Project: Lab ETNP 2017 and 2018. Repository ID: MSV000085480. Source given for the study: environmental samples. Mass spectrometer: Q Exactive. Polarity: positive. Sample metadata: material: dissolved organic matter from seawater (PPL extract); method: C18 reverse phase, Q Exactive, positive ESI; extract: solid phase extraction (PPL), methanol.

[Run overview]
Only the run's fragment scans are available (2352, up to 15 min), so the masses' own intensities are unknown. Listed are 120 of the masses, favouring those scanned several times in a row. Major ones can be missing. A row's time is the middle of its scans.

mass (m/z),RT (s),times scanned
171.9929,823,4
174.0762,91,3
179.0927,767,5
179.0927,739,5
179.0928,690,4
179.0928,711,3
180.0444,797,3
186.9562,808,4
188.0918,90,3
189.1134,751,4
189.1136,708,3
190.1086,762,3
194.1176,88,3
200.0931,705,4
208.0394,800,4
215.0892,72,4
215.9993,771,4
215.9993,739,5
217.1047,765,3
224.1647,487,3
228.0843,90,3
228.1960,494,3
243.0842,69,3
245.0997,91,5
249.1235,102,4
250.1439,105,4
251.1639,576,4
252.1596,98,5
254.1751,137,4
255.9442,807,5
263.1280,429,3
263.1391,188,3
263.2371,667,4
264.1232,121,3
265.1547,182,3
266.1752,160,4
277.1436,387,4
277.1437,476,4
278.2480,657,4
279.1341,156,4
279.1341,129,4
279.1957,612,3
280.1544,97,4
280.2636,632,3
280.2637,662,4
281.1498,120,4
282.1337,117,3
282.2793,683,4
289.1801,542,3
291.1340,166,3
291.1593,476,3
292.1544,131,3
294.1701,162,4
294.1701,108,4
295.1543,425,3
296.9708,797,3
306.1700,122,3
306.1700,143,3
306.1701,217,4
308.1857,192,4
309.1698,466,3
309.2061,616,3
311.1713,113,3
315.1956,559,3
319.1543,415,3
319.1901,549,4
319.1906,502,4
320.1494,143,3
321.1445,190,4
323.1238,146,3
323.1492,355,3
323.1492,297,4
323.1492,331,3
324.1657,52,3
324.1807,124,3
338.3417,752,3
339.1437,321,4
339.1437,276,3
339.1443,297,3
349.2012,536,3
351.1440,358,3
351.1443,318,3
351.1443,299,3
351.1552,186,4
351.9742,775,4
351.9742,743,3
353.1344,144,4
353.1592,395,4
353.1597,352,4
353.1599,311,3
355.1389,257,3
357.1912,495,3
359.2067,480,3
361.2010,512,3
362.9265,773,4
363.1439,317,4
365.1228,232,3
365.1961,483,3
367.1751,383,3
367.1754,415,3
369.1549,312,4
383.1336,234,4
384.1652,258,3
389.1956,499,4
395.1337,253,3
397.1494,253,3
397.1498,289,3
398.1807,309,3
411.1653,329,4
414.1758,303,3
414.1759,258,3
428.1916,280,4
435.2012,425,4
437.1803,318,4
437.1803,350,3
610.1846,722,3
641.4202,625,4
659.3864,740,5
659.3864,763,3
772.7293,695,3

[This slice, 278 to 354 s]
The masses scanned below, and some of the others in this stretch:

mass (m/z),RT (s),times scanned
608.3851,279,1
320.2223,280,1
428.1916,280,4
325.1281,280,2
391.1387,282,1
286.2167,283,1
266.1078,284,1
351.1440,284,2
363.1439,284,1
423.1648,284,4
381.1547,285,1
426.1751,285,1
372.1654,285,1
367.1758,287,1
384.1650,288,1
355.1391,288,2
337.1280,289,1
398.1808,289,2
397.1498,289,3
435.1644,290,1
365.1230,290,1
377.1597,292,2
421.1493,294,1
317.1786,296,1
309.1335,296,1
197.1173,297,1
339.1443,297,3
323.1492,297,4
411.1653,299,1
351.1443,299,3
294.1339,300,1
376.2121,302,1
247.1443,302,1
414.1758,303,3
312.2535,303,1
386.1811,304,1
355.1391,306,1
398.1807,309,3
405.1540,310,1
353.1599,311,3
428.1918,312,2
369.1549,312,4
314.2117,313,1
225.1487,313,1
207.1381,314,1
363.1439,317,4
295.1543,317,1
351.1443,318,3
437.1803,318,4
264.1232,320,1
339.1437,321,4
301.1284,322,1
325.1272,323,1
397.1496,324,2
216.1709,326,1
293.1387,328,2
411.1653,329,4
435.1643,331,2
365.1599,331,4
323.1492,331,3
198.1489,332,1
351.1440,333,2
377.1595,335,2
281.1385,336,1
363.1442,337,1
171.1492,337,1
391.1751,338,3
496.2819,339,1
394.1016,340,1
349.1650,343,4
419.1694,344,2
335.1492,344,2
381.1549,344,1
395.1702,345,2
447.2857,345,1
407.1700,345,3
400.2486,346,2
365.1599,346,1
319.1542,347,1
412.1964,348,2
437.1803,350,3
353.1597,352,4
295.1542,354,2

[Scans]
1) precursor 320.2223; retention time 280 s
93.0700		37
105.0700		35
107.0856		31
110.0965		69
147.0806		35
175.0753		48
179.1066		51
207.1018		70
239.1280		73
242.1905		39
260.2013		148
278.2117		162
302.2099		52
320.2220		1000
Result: Ion C19H30NO3+, likely [M+H]+ of C19H29NO3; structure open.
Assigned peaks: 93.0700: C7H9+ | 105.0700: C8H9+ | 107.0856: C8H11+ | 110.0965: C7H12N+ | 147.0806: C10H11O+ (loss of C9H19NO2) | 175.0753: C11H11O2+ (loss of C8H19NO) | 179.1066: C11H15O2+ (loss of C8H15NO) | 207.1018: C12H15O3+ (loss of C7H15N) | 242.1905: C17H24N+ (loss of C2H6O3) | 260.2013: C17H26NO+ (loss of C2H4O2) | 278.2117: C17H28NO2+ (loss of C2H2O) | 320.2220: C19H30NO3+ precursor

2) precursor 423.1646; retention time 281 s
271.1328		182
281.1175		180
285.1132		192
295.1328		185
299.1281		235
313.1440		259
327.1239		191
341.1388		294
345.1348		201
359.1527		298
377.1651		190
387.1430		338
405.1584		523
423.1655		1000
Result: Ion C21H27O9+, likely [M+H]+ of C21H26O9; structure open. Likely class: Prenol lipids.
Assigned peaks: 271.1328: C17H19O3+ (loss of C4H8O6) | 281.1175: C18H17O3+ | 285.1132: C17H17O4+ (loss of C4H10O5) | 295.1328: C19H19O3+ | 299.1281: C18H19O4+ (loss of C3H8O5) | 313.1440: C19H21O4+ (loss of C2H6O5) | 327.1239: C19H19O5+ | 341.1388: C20H21O5+ | 423.1655: C21H27O9+ precursor

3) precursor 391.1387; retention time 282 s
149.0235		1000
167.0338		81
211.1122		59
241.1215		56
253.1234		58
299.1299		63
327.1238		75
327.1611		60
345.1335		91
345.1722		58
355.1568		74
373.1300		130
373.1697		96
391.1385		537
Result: Tentative composition C20H23O8+. Another ion of the same compound would help confirm this.
Assigned peaks: 149.0235: C8H5O3+ | 167.0338: C8H7O4+ | 211.1122: C15H15O+ (loss of C5H8O7) | 253.1234: C17H17O2+ (loss of C3H6O6) | 327.1238: C19H19O5+ (loss of CH2O2 + H2O) | 345.1335: C19H21O6+ (loss of CH2O2) | 391.1385: C20H23O8+ precursor

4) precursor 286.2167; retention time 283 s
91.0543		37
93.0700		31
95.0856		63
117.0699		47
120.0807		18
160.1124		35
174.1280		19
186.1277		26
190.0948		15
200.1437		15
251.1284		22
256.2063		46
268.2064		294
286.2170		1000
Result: The ion is C19H28NO+.
Assigned peaks: 91.0543: C7H7+ (loss of C12H21NO) | 93.0700: C7H9+ (loss of C12H19NO) | 95.0856: C7H11+ (loss of C12H17NO) | 117.0699: C9H9+ (loss of C10H19NO) | 120.0807: C8H10N+ (loss of C11H18O) | 160.1124: C11H14N+ (loss of C8H14O) | 174.1280: C12H16N+ (loss of C7H12O) | 186.1277: C13H16N+ (loss of C6H12O) | 200.1437: C14H18N+ (loss of C5H10O) | 256.2063: C18H26N+ (loss of CH2O) | 268.2064: C19H26N+ (loss of H2O) | 286.2170: C19H28NO+ precursor

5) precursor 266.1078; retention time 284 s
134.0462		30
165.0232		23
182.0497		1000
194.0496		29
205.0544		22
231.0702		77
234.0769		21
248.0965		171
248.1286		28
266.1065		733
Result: [M+H]+ of C11H15N5OS, probably CSc1nc(NCC=C(C)CO)c2[nH]cnc2n1. Likely class: Imidazopyrimidines.
Structure candidates for C11H15N5OS [M+H]+, most likely first: 80% CSc1nc(NCC=C(C)CO)c2[nH]cnc2n1 | 20% something else
Assigned peaks: 182.0497: C6H8N5S+ (loss of C5H8O) | 231.0702: C11H11N4S+ (loss of H2O + NH3) | 248.0965: C11H14N5S+ (loss of H2O) | 266.1065: C11H16N5OS+ precursor

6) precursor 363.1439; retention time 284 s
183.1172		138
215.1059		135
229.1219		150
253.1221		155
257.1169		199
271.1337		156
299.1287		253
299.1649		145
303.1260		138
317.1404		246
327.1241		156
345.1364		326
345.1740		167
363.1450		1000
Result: Ion C19H23O7+, likely [M+H]+ of C19H22O7; structure open.
Assigned peaks: 183.1172: C14H15+ (loss of C5H8O7) | 229.1219: C15H17O2+ (loss of C4H6O5) | 253.1221: C17H17O2+ (loss of C2H6O5) | 257.1169: C16H17O3+ (loss of C3H6O4) | 271.1337: C17H19O3+ (loss of C2H4O4) | 299.1287: C18H19O4+ (loss of CH2O2 + H2O) | 363.1450: C19H23O7+ precursor

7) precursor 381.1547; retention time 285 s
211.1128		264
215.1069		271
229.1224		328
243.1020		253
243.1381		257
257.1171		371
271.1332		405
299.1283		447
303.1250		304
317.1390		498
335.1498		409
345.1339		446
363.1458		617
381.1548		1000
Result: Ion C19H25O8+, likely [M+H]+ of C19H24O8; structure open.
Assigned peaks: 211.1128: C15H15O+ (loss of C4H10O7) | 215.1069: C14H15O2+ (loss of C5H10O6) | 229.1224: C15H17O2+ (loss of C4H8O6) | 243.1020: C15H15O3+ (loss of C4H10O5) | 243.1381: C16H19O2+ (loss of C3H6O6) | 257.1171: C16H17O3+ (loss of C3H8O5) | 271.1332: C17H19O3+ (loss of C2H6O5) | 299.1283: C18H19O4+ | 317.1390: C18H21O5+ (loss of CH2O2 + H2O) | 335.1498: C18H23O6+ (loss of CH2O2) | 345.1339: C19H21O6+ (loss of 2 H2O) | 381.1548: C19H25O8+ precursor

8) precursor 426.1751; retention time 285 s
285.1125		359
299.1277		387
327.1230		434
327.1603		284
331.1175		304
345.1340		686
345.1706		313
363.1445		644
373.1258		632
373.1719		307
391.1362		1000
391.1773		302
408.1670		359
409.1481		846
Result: Ion C20H28NO9+, likely [M+NH4]+ of C20H24O9; structure open.
Assigned peaks: 285.1125: C17H17O4+ | 299.1277: C18H19O4+ | 327.1230: C19H19O5+ | 331.1175: C18H19O6+ | 345.1340: C19H21O6+ | 363.1445: C19H23O7+ (loss of CH5NO2)

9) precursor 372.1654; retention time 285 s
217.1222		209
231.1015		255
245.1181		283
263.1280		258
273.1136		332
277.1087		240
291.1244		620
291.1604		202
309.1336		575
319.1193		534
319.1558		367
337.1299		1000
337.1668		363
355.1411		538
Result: Ion C17H26NO8+, likely [M+NH4]+ of C17H22O8; structure open.

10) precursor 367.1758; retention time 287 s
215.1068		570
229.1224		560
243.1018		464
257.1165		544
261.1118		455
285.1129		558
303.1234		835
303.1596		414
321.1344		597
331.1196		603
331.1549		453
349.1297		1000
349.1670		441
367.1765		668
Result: Ion C19H27O7+, likely [M+H]+ of C19H26O7; structure open.
Assigned peaks: 215.1068: C14H15O2+ (loss of C5H12O5) | 229.1224: C15H17O2+ (loss of C4H10O5) | 257.1165: C16H17O3+ | 261.1118: C15H17O4+ (loss of C4H10O3) | 285.1129: C17H17O4+ | 303.1234: C17H19O5+ | 303.1596: C18H23O4+ (loss of CH2O2 + H2O) | 321.1344: C17H21O6+ (loss of C2H6O) | 331.1549: C19H23O5+ (loss of 2 H2O) | 367.1765: C19H27O7+ precursor

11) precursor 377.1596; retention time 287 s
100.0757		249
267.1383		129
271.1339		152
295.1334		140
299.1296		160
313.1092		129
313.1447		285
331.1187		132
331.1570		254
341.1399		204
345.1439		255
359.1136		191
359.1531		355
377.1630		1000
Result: Neutral losses: 2 H2O to 341.1399, C2H6O to 331.1187, CH2O2 + H2O to 313.1447. Fragments with one fitting formula: 100.0757 C5H10NO+.

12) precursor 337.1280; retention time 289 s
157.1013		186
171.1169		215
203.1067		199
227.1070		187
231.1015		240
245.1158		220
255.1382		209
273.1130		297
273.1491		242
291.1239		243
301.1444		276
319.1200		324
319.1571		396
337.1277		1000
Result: Comes out with scan 9, and together they fit one molecule, C17H22O8, as [M+NH4]+ there and [M+H-H2O]+ here. The ion is then C17H21O7+.
Assigned peaks: 157.1013: C12H13+ (loss of C5H8O7) | 171.1169: C13H15+ (loss of C4H6O7) | 203.1067: C13H15O2+ (loss of C4H6O5) | 227.1070: C15H15O2+ (loss of C2H6O5) | 231.1015: C14H15O3+ (loss of C3H6O4) | 273.1130: C16H17O4+ (loss of CH2O2 + H2O) | 291.1239: C16H19O5+ (loss of CH2O2) | 337.1277: C17H21O7+ precursor

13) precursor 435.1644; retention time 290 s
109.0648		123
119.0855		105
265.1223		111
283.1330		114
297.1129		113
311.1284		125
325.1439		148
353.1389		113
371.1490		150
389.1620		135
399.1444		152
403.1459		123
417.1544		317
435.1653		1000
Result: Tentative composition C22H27O9+.
Assigned peaks: 109.0648: C7H9O+ | 119.0855: C9H11+ | 265.1223: C18H17O2+ (loss of C4H10O7) | 283.1330: C18H19O3+ (loss of C4H8O6) | 297.1129: C18H17O4+ (loss of C4H10O5) | 311.1284: C19H19O4+ (loss of C3H8O5) | 325.1439: C20H21O4+ (loss of C2H6O5) | 353.1389: C21H21O5+ | 371.1490: C21H23O6+ (loss of CH2O2 + H2O) | 399.1444: C22H23O7+ (loss of 2 H2O) | 417.1544: C22H25O8+ (loss of H2O) | 435.1653: C22H27O9+ precursor

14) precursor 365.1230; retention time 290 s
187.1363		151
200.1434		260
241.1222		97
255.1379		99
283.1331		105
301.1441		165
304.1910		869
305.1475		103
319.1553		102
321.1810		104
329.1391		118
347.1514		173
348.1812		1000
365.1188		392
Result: Tentative composition C18H21O8+. This scan alone may not settle the call.

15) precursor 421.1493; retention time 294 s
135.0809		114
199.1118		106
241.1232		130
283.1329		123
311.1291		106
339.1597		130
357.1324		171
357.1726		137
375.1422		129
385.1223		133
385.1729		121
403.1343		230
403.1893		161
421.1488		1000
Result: Tentative composition C21H25O9+. This scan alone may not settle the call.
Assigned peaks: 135.0809: C9H11O+ | 199.1118: C14H15O+ | 241.1232: C16H17O2+ (loss of C5H8O7) | 283.1329: C18H19O3+ (loss of C3H6O6) | 311.1291: C19H19O4+ (loss of C2H6O5) | 421.1488: C21H25O9+ precursor

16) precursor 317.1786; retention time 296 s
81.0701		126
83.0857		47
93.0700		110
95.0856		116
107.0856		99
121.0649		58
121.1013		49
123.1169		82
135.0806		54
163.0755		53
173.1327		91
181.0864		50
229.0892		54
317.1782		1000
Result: Tentative composition C16H29O4S+. Another ion of the same compound would help confirm this.
Assigned peaks: 81.0701: C6H9+ | 83.0857: C6H11+ | 93.0700: C7H9+ | 95.0856: C7H11+ | 107.0856: C8H11+ | 121.0649: C8H9O+ | 121.1013: C9H13+ (loss of C7H16O4S) | 123.1169: C9H15+ (loss of C7H14O4S) | 135.0806: C9H11O+ | 163.0755: C10H11O2+ | 173.1327: C13H17+ | 181.0864: C10H13O3+ | 229.0892: C11H17O3S+ (loss of C5H12O) | 317.1782: C16H29O4S+ precursor

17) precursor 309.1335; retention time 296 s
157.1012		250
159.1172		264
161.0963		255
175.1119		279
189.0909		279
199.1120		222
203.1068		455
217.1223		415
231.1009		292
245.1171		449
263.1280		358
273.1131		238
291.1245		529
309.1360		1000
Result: Neutral losses: 2 H2O to 273.1131, CH2O2 to 263.1280, CH2O2 + H2O to 245.1171. Fragments with one fitting formula: 159.1172 C12H15+, 157.1012 C12H13+.

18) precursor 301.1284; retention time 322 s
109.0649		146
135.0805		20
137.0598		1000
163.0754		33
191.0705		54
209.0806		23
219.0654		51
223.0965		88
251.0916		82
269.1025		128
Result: Ion C14H21O7+, likely [M+H]+ of C14H20O7; structure open.
Structure candidates for C14H20O7 [M+H]+, most likely first: 12% COC12CC3OC(C)(C1O)C1(O2)C(C)OC(=O)CC31OC | 88% something else
Assigned peaks: 109.0649: C7H9O+ (loss of C7H12O6) | 137.0598: C8H9O2+ (loss of C6H12O5) | 191.0705: C11H11O3+ | 219.0654: C12H11O4+ | 223.0965: C12H15O4+ (loss of C2H6O3) | 251.0916: C13H15O5+ | 269.1025: C13H17O6+ (loss of CH4O)

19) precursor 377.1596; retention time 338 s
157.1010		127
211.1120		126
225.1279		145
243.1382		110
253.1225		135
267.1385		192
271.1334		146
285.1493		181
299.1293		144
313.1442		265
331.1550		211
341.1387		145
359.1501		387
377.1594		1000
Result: The ion is C20H25O7+.
Assigned peaks: 157.1010: C12H13+ | 211.1120: C15H15O+ (loss of C5H10O6) | 225.1279: C16H17O+ (loss of C4H8O6) | 243.1382: C16H19O2+ (loss of C4H6O5) | 253.1225: C17H17O2+ (loss of C3H8O5) | 267.1385: C18H19O2+ (loss of C2H6O5) | 271.1334: C17H19O3+ (loss of C3H6O4) | 285.1493: C18H21O3+ (loss of C2H4O4) | 313.1442: C19H21O4+ (loss of CH2O2 + H2O) | 331.1550: C19H23O5+ (loss of CH2O2) | 341.1387: C20H21O5+ (loss of 2 H2O) | 359.1501: C20H23O6+ (loss of H2O) | 377.1594: C20H25O7+ precursor

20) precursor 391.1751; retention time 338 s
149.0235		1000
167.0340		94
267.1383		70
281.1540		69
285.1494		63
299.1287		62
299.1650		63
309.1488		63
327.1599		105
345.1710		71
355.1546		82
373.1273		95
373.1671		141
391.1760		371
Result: Ion C21H27O7+, likely [M+H]+ of C21H26O7; structure open.
Structure candidates for C21H26O7 [M+H]+, most likely first: 24% Salvinorin B, COC(=O)C1CC(O)C(=O)C2C1(C)CCC1C(=O)OC(c3ccoc3)CC12C | 10% C=C1CC23CC1(O)CCC2C12C=COC(O1)C(C)(C(=O)OC)C2C3C(=O)OC | 6% CCOC(=O)C1CC(O)CC2C1C1CC3(OC(c4ccoc4)CC23C)C(=O)O1 | 60% something else
Assigned peaks: 149.0235: C8H5O3+ | 167.0340: C8H7O4+ | 267.1383: C18H19O2+ (loss of C3H8O5) | 281.1540: C19H21O2+ (loss of C2H6O5) | 285.1494: C18H21O3+ (loss of C3H6O4) | 299.1287: C18H19O4+ (loss of C3H8O3) | 299.1650: C19H23O3+ (loss of C2H4O4) | 309.1488: C20H21O3+ | 327.1599: C20H23O4+ (loss of CH2O2 + H2O) | 345.1710: C20H25O5+ (loss of CH2O2) | 355.1546: C21H23O5+ (loss of 2 H2O) | 391.1760: C21H27O7+ precursor

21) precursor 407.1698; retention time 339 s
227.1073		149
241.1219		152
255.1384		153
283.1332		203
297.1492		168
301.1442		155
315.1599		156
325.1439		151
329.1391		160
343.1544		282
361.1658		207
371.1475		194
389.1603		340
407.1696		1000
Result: Ion C21H27O8+, likely [M+H]+ of C21H26O8; structure open.
Assigned peaks: 227.1073: C15H15O2+ (loss of C6H12O6) | 241.1219: C16H17O2+ (loss of C5H10O6) | 255.1384: C17H19O2+ (loss of C4H8O6) | 283.1332: C18H19O3+ (loss of C3H8O5) | 297.1492: C19H21O3+ (loss of C2H6O5) | 301.1442: C18H21O4+ (loss of C3H6O4) | 315.1599: C19H23O4+ (loss of C2H4O4) | 325.1439: C20H21O4+ | 329.1391: C19H21O5+ (loss of C2H6O3) | 343.1544: C20H23O5+ (loss of CH2O2 + H2O) | 361.1658: C20H25O6+ (loss of CH2O2) | 389.1603: C21H25O7+ (loss of H2O) | 407.1696: C21H27O8+ precursor

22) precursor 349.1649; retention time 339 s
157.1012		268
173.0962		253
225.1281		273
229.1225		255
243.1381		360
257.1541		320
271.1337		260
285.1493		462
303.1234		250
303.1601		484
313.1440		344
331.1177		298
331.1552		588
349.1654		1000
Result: The ion is C19H25O6+.
Assigned peaks: 157.1012: C12H13+ (loss of C7H12O6) | 173.0962: C12H13O+ (loss of C7H12O5) | 225.1281: C16H17O+ (loss of C3H8O5) | 229.1225: C15H17O2+ (loss of C4H8O4) | 243.1381: C16H19O2+ (loss of C3H6O4) | 257.1541: C17H21O2+ (loss of C2H4O4) | 271.1337: C17H19O3+ (loss of C2H6O3) | 285.1493: C18H21O3+ (loss of CH2O2 + H2O) | 303.1234: C17H19O5+ (loss of C2H6O) | 303.1601: C18H23O4+ (loss of CH2O2) | 313.1440: C19H21O4+ (loss of 2 H2O) | 331.1552: C19H23O5+ (loss of H2O) | 349.1654: C19H25O6+ precursor

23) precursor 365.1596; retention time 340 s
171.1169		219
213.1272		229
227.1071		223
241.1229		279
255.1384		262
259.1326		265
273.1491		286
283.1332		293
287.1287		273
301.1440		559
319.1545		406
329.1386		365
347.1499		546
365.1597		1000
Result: The ion is C19H25O7+.
Assigned peaks: 171.1169: C13H15+ (loss of C6H10O7) | 213.1272: C15H17O+ (loss of C4H8O6) | 227.1071: C15H15O2+ (loss of C4H10O5) | 241.1229: C16H17O2+ (loss of C3H8O5) | 255.1384: C17H19O2+ (loss of C2H6O5) | 259.1326: C16H19O3+ (loss of C3H6O4) | 273.1491: C17H21O3+ (loss of C2H4O4) | 283.1332: C18H19O3+ | 287.1287: C17H19O4+ (loss of C2H6O3) | 301.1440: C18H21O4+ (loss of CH2O2 + H2O) | 319.1545: C18H23O5+ (loss of CH2O2) | 329.1386: C19H21O5+ (loss of 2 H2O) | 347.1499: C19H23O6+ (loss of H2O) | 365.1597: C19H25O7+ precursor

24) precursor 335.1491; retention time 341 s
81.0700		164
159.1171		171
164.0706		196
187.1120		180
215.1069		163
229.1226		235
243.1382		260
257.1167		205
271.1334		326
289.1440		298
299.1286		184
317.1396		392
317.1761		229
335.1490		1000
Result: The ion is C18H23O6+.
Assigned peaks: 81.0700: C6H9+ | 159.1171: C12H15+ (loss of C6H8O6) | 187.1120: C13H15O+ (loss of C5H8O5) | 215.1069: C14H15O2+ (loss of C4H8O4) | 229.1226: C15H17O2+ (loss of C3H6O4) | 243.1382: C16H19O2+ (loss of C2H4O4) | 257.1167: C16H17O3+ (loss of C2H6O3) | 271.1334: C17H19O3+ (loss of CH2O2 + H2O) | 289.1440: C17H21O4+ (loss of CH2O2) | 299.1286: C18H19O4+ (loss of 2 H2O) | 317.1396: C18H21O5+ (loss of H2O) | 335.1490: C18H23O6+ precursor

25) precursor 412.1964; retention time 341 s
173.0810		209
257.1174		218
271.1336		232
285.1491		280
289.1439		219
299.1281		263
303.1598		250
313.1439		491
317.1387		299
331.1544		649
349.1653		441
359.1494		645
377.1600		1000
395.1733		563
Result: Ion C20H30NO8+, likely [M+NH4]+ of C20H26O8; structure open.
Assigned peaks: 173.0810: C8H13O4+ | 271.1336: C17H19O3+ | 285.1491: C18H21O3+ | 289.1439: C17H21O4+ (loss of C3H9NO4) | 299.1281: C18H19O4+ | 303.1598: C18H23O4+ (loss of C2H7NO4) | 313.1439: C19H21O4+ | 317.1387: C18H21O5+ | 331.1544: C19H23O5+ | 349.1653: C19H25O6+ (loss of CH5NO2) | 359.1494: C20H23O6+ (loss of 2 H2O + NH3) | 377.1600: C20H25O7+ (loss of H2O + NH3)

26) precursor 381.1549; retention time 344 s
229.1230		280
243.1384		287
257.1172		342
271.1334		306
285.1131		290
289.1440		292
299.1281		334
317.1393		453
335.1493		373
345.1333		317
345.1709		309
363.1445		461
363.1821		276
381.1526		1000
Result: Ion C19H25O8+, likely [M+H]+ of C19H24O8; structure open.
Assigned peaks: 229.1230: C15H17O2+ (loss of C4H8O6) | 243.1384: C16H19O2+ (loss of C3H6O6) | 257.1172: C16H17O3+ (loss of C3H8O5) | 271.1334: C17H19O3+ (loss of C2H6O5) | 285.1131: C17H17O4+ | 289.1440: C17H21O4+ (loss of C2H4O4) | 299.1281: C18H19O4+ | 317.1393: C18H21O5+ (loss of CH2O2 + H2O) | 335.1493: C18H23O6+ (loss of CH2O2) | 345.1333: C19H21O6+ (loss of 2 H2O) | 363.1445: C19H23O7+ (loss of H2O) | 381.1526: C19H25O8+ precursor

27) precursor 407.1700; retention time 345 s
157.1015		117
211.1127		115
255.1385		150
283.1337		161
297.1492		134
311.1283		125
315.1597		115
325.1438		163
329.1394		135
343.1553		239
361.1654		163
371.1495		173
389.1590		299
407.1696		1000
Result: Ion C21H27O8+, likely [M+H]+ of C21H26O8; structure open.
Assigned peaks: 157.1015: C12H13+ | 211.1127: C15H15O+ (loss of C6H12O7) | 255.1385: C17H19O2+ (loss of C4H8O6) | 283.1337: C18H19O3+ (loss of C3H8O5) | 297.1492: C19H21O3+ (loss of C2H6O5) | 311.1283: C19H19O4+ | 315.1597: C19H23O4+ (loss of C2H4O4) | 325.1438: C20H21O4+ | 329.1394: C19H21O5+ (loss of C2H6O3) | 343.1553: C20H23O5+ (loss of CH2O2 + H2O) | 361.1654: C20H25O6+ (loss of CH2O2) | 371.1495: C21H23O6+ (loss of 2 H2O) | 389.1590: C21H25O7+ (loss of H2O) | 407.1696: C21H27O8+ precursor

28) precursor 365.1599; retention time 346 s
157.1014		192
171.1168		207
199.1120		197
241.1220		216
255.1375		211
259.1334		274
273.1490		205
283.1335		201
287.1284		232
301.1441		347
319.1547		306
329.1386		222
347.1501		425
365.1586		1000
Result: The ion is C19H25O7+.
Assigned peaks: 157.1014: C12H13+ | 171.1168: C13H15+ (loss of C6H10O7) | 199.1120: C14H15O+ (loss of C5H10O6) | 241.1220: C16H17O2+ (loss of C3H8O5) | 255.1375: C17H19O2+ (loss of C2H6O5) | 259.1334: C16H19O3+ (loss of C3H6O4) | 273.1490: C17H21O3+ (loss of C2H4O4) | 283.1335: C18H19O3+ | 287.1284: C17H19O4+ (loss of C2H6O3) | 301.1441: C18H21O4+ (loss of CH2O2 + H2O) | 319.1547: C18H23O5+ (loss of CH2O2) | 329.1386: C19H21O5+ (loss of 2 H2O) | 347.1501: C19H23O6+ (loss of H2O) | 365.1586: C19H25O7+ precursor

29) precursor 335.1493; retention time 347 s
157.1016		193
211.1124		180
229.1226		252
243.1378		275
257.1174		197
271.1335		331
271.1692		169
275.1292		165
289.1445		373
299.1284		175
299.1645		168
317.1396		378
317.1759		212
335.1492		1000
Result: The ion is C18H23O6+.
Assigned peaks: 157.1016: C12H13+ (loss of C6H10O6) | 211.1124: C15H15O+ (loss of C3H8O5) | 229.1226: C15H17O2+ (loss of C3H6O4) | 243.1378: C16H19O2+ (loss of C2H4O4) | 257.1174: C16H17O3+ (loss of C2H6O3) | 271.1335: C17H19O3+ (loss of CH2O2 + H2O) | 289.1445: C17H21O4+ (loss of CH2O2) | 299.1284: C18H19O4+ (loss of 2 H2O) | 317.1396: C18H21O5+ (loss of H2O) | 335.1492: C18H23O6+ precursor

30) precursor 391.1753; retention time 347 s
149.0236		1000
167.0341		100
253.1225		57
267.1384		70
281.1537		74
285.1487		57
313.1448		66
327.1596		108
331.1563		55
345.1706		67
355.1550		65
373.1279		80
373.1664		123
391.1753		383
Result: The ion is C21H27O7+.
Assigned peaks: 149.0236: C8H5O3+ | 167.0341: C8H7O4+ | 253.1225: C17H17O2+ (loss of C4H10O5) | 267.1384: C18H19O2+ (loss of C3H8O5) | 281.1537: C19H21O2+ (loss of C2H6O5) | 285.1487: C18H21O3+ (loss of C3H6O4) | 327.1596: C20H23O4+ (loss of CH2O2 + H2O) | 345.1706: C20H25O5+ (loss of CH2O2) | 355.1550: C21H23O5+ (loss of 2 H2O) | 391.1753: C21H27O7+ precursor

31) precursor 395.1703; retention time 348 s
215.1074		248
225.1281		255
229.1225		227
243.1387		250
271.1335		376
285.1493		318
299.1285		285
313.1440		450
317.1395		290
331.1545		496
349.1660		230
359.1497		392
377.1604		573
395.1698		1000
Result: Ion C20H27O8+, likely [M+H]+ of C20H26O8; structure open. Likely class: Prenol lipids.
Assigned peaks: 215.1074: C14H15O2+ (loss of C6H12O6) | 225.1281: C16H17O+ (loss of C4H10O7) | 229.1225: C15H17O2+ (loss of C5H10O6) | 243.1387: C16H19O2+ (loss of C4H8O6) | 271.1335: C17H19O3+ (loss of C3H8O5) | 285.1493: C18H21O3+ (loss of C2H6O5) | 299.1285: C18H19O4+ | 313.1440: C19H21O4+ | 317.1395: C18H21O5+ (loss of C2H6O3) | 331.1545: C19H23O5+ (loss of CH2O2 + H2O) | 349.1660: C19H25O6+ (loss of CH2O2) | 359.1497: C20H23O6+ (loss of 2 H2O) | 377.1604: C20H25O7+ (loss of H2O) | 395.1698: C20H27O8+ precursor

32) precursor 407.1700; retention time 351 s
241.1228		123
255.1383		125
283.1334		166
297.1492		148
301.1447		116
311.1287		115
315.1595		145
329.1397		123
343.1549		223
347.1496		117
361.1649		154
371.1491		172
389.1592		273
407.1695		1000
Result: Ion C21H27O8+, likely [M+H]+ of C21H26O8; structure open.
Assigned peaks: 241.1228: C16H17O2+ (loss of C5H10O6) | 255.1383: C17H19O2+ (loss of C4H8O6) | 283.1334: C18H19O3+ (loss of C3H8O5) | 297.1492: C19H21O3+ (loss of C2H6O5) | 301.1447: C18H21O4+ (loss of C3H6O4) | 311.1287: C19H19O4+ | 315.1595: C19H23O4+ (loss of C2H4O4) | 343.1549: C20H23O5+ (loss of CH2O2 + H2O) | 347.1496: C19H23O6+ (loss of C2H4O2) | 361.1649: C20H25O6+ (loss of CH2O2) | 371.1491: C21H23O6+ (loss of 2 H2O) | 389.1592: C21H25O7+ (loss of H2O) | 407.1695: C21H27O8+ precursor

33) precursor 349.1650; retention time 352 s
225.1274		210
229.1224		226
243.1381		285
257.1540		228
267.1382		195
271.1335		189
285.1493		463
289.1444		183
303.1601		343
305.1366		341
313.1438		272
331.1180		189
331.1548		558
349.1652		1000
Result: The ion is C19H25O6+.
Assigned peaks: 225.1274: C16H17O+ (loss of C3H8O5) | 229.1224: C15H17O2+ (loss of C4H8O4) | 243.1381: C16H19O2+ (loss of C3H6O4) | 257.1540: C17H21O2+ (loss of C2H4O4) | 267.1382: C18H19O2+ | 271.1335: C17H19O3+ (loss of C2H6O3) | 285.1493: C18H21O3+ (loss of CH2O2 + H2O) | 289.1444: C17H21O4+ (loss of C2H4O2) | 303.1601: C18H23O4+ (loss of CH2O2) | 313.1438: C19H21O4+ (loss of 2 H2O) | 331.1548: C19H23O5+ (loss of H2O) | 349.1652: C19H25O6+ precursor

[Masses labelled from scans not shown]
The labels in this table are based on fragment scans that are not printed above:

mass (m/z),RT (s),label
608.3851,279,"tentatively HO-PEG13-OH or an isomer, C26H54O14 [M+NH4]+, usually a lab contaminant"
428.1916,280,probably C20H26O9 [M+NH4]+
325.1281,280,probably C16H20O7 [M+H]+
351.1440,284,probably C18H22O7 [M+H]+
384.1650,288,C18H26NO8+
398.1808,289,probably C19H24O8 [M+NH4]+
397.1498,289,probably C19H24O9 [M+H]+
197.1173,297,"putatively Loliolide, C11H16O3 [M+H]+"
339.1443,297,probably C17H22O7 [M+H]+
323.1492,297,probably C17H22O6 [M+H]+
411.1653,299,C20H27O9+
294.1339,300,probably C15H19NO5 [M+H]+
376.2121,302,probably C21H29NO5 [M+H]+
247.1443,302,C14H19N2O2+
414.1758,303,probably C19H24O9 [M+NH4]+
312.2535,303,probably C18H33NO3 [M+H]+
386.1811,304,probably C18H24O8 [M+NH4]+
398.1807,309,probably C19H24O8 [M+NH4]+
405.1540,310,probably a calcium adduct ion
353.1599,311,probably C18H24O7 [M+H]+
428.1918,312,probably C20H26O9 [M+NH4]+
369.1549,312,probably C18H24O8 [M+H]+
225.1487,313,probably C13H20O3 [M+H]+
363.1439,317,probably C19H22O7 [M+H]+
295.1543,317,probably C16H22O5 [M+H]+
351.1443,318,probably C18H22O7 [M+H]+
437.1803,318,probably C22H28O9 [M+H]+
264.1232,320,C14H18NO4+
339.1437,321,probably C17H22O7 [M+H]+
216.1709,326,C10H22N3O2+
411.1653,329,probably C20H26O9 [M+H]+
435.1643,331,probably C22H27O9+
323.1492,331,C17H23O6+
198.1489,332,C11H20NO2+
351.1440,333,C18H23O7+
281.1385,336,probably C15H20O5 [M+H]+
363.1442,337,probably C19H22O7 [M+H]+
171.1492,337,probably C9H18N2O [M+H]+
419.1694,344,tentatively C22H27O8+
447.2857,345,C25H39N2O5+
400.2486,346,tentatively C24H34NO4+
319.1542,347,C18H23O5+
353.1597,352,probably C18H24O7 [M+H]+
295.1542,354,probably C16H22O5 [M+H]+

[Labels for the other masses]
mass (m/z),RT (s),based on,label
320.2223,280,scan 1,probably C19H29NO3 [M+H]+
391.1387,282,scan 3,tentatively C20H23O8+
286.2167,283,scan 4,C19H28NO+
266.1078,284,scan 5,"likely CSc1nc(NCC=C(C)CO)c2[nH]cnc2n1, C11H15N5OS [M+H]+"
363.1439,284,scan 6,probably C19H22O7 [M+H]+
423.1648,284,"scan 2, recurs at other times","probably C21H26O9 [M+H]+ (perhaps background, or a peak's tail)"
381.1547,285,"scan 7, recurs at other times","probably C19H24O8 [M+H]+ (perhaps background, or a peak's tail)"
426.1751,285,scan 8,probably C20H24O9 [M+NH4]+
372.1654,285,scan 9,probably C17H22O8 [M+NH4]+
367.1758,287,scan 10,probably C19H26O7 [M+H]+
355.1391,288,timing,probably [M+H]+ of the molecule that gives 372.1654 (C17H22O8)
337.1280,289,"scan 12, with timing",probably [M+H-H2O]+ of the molecule that gives 372.1654 (C17H22O8)
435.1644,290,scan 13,tentatively C22H27O9+
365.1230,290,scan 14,tentatively C18H21O8+
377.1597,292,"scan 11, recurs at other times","no label (perhaps background, or a peak's tail)"
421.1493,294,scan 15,tentatively C21H25O9+
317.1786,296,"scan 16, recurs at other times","tentatively C16H29O4S+ (perhaps background, or a peak's tail)"
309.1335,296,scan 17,no label
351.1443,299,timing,probably [M+H-H2O]+ of the molecule that gives 386.1811 (C18H24O8)
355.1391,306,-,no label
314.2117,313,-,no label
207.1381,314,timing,probably [M+H-H2O]+ of the molecule that gives 225.1487 (C13H20O3)
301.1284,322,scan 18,probably C14H20O7 [M+H]+
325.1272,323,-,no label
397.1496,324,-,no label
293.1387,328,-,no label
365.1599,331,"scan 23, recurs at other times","C19H25O7+ (perhaps background, or a peak's tail)"
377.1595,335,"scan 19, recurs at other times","C20H25O7+ (perhaps background, or a peak's tail)"
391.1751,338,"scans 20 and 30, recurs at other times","probably C21H26O7 [M+H]+ (perhaps background, or a peak's tail)"
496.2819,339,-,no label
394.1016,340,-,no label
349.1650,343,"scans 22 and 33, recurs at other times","C19H25O6+ (perhaps background, or a peak's tail)"
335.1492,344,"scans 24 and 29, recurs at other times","C18H23O6+ (perhaps background, or a peak's tail)"
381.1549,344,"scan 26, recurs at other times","probably C19H24O8 [M+H]+ (perhaps background, or a peak's tail)"
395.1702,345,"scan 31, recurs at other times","probably C20H26O8 [M+H]+ (perhaps background, or a peak's tail)"
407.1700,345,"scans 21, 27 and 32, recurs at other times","probably C21H26O8 [M+H]+ (perhaps background, or a peak's tail)"
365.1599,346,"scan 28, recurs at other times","C19H25O7+ (perhaps background, or a peak's tail)"
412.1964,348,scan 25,probably C20H26O8 [M+NH4]+
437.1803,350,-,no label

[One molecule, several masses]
- At 285 s, 3 masses probably come from one molecule, C17H22O8: 372.1654 [M+NH4]+, 355.1391 [M+H]+ and 337.1280 [M+H-H2O]+.
- At 304 s, 2 masses probably come from one molecule, C18H24O8: 386.1811 [M+NH4]+ and 351.1443 [M+H-H2O]+.
- At 313 s, 2 masses probably come from one molecule, C13H20O3: 225.1487 [M+H]+ and 207.1381 [M+H-H2O]+.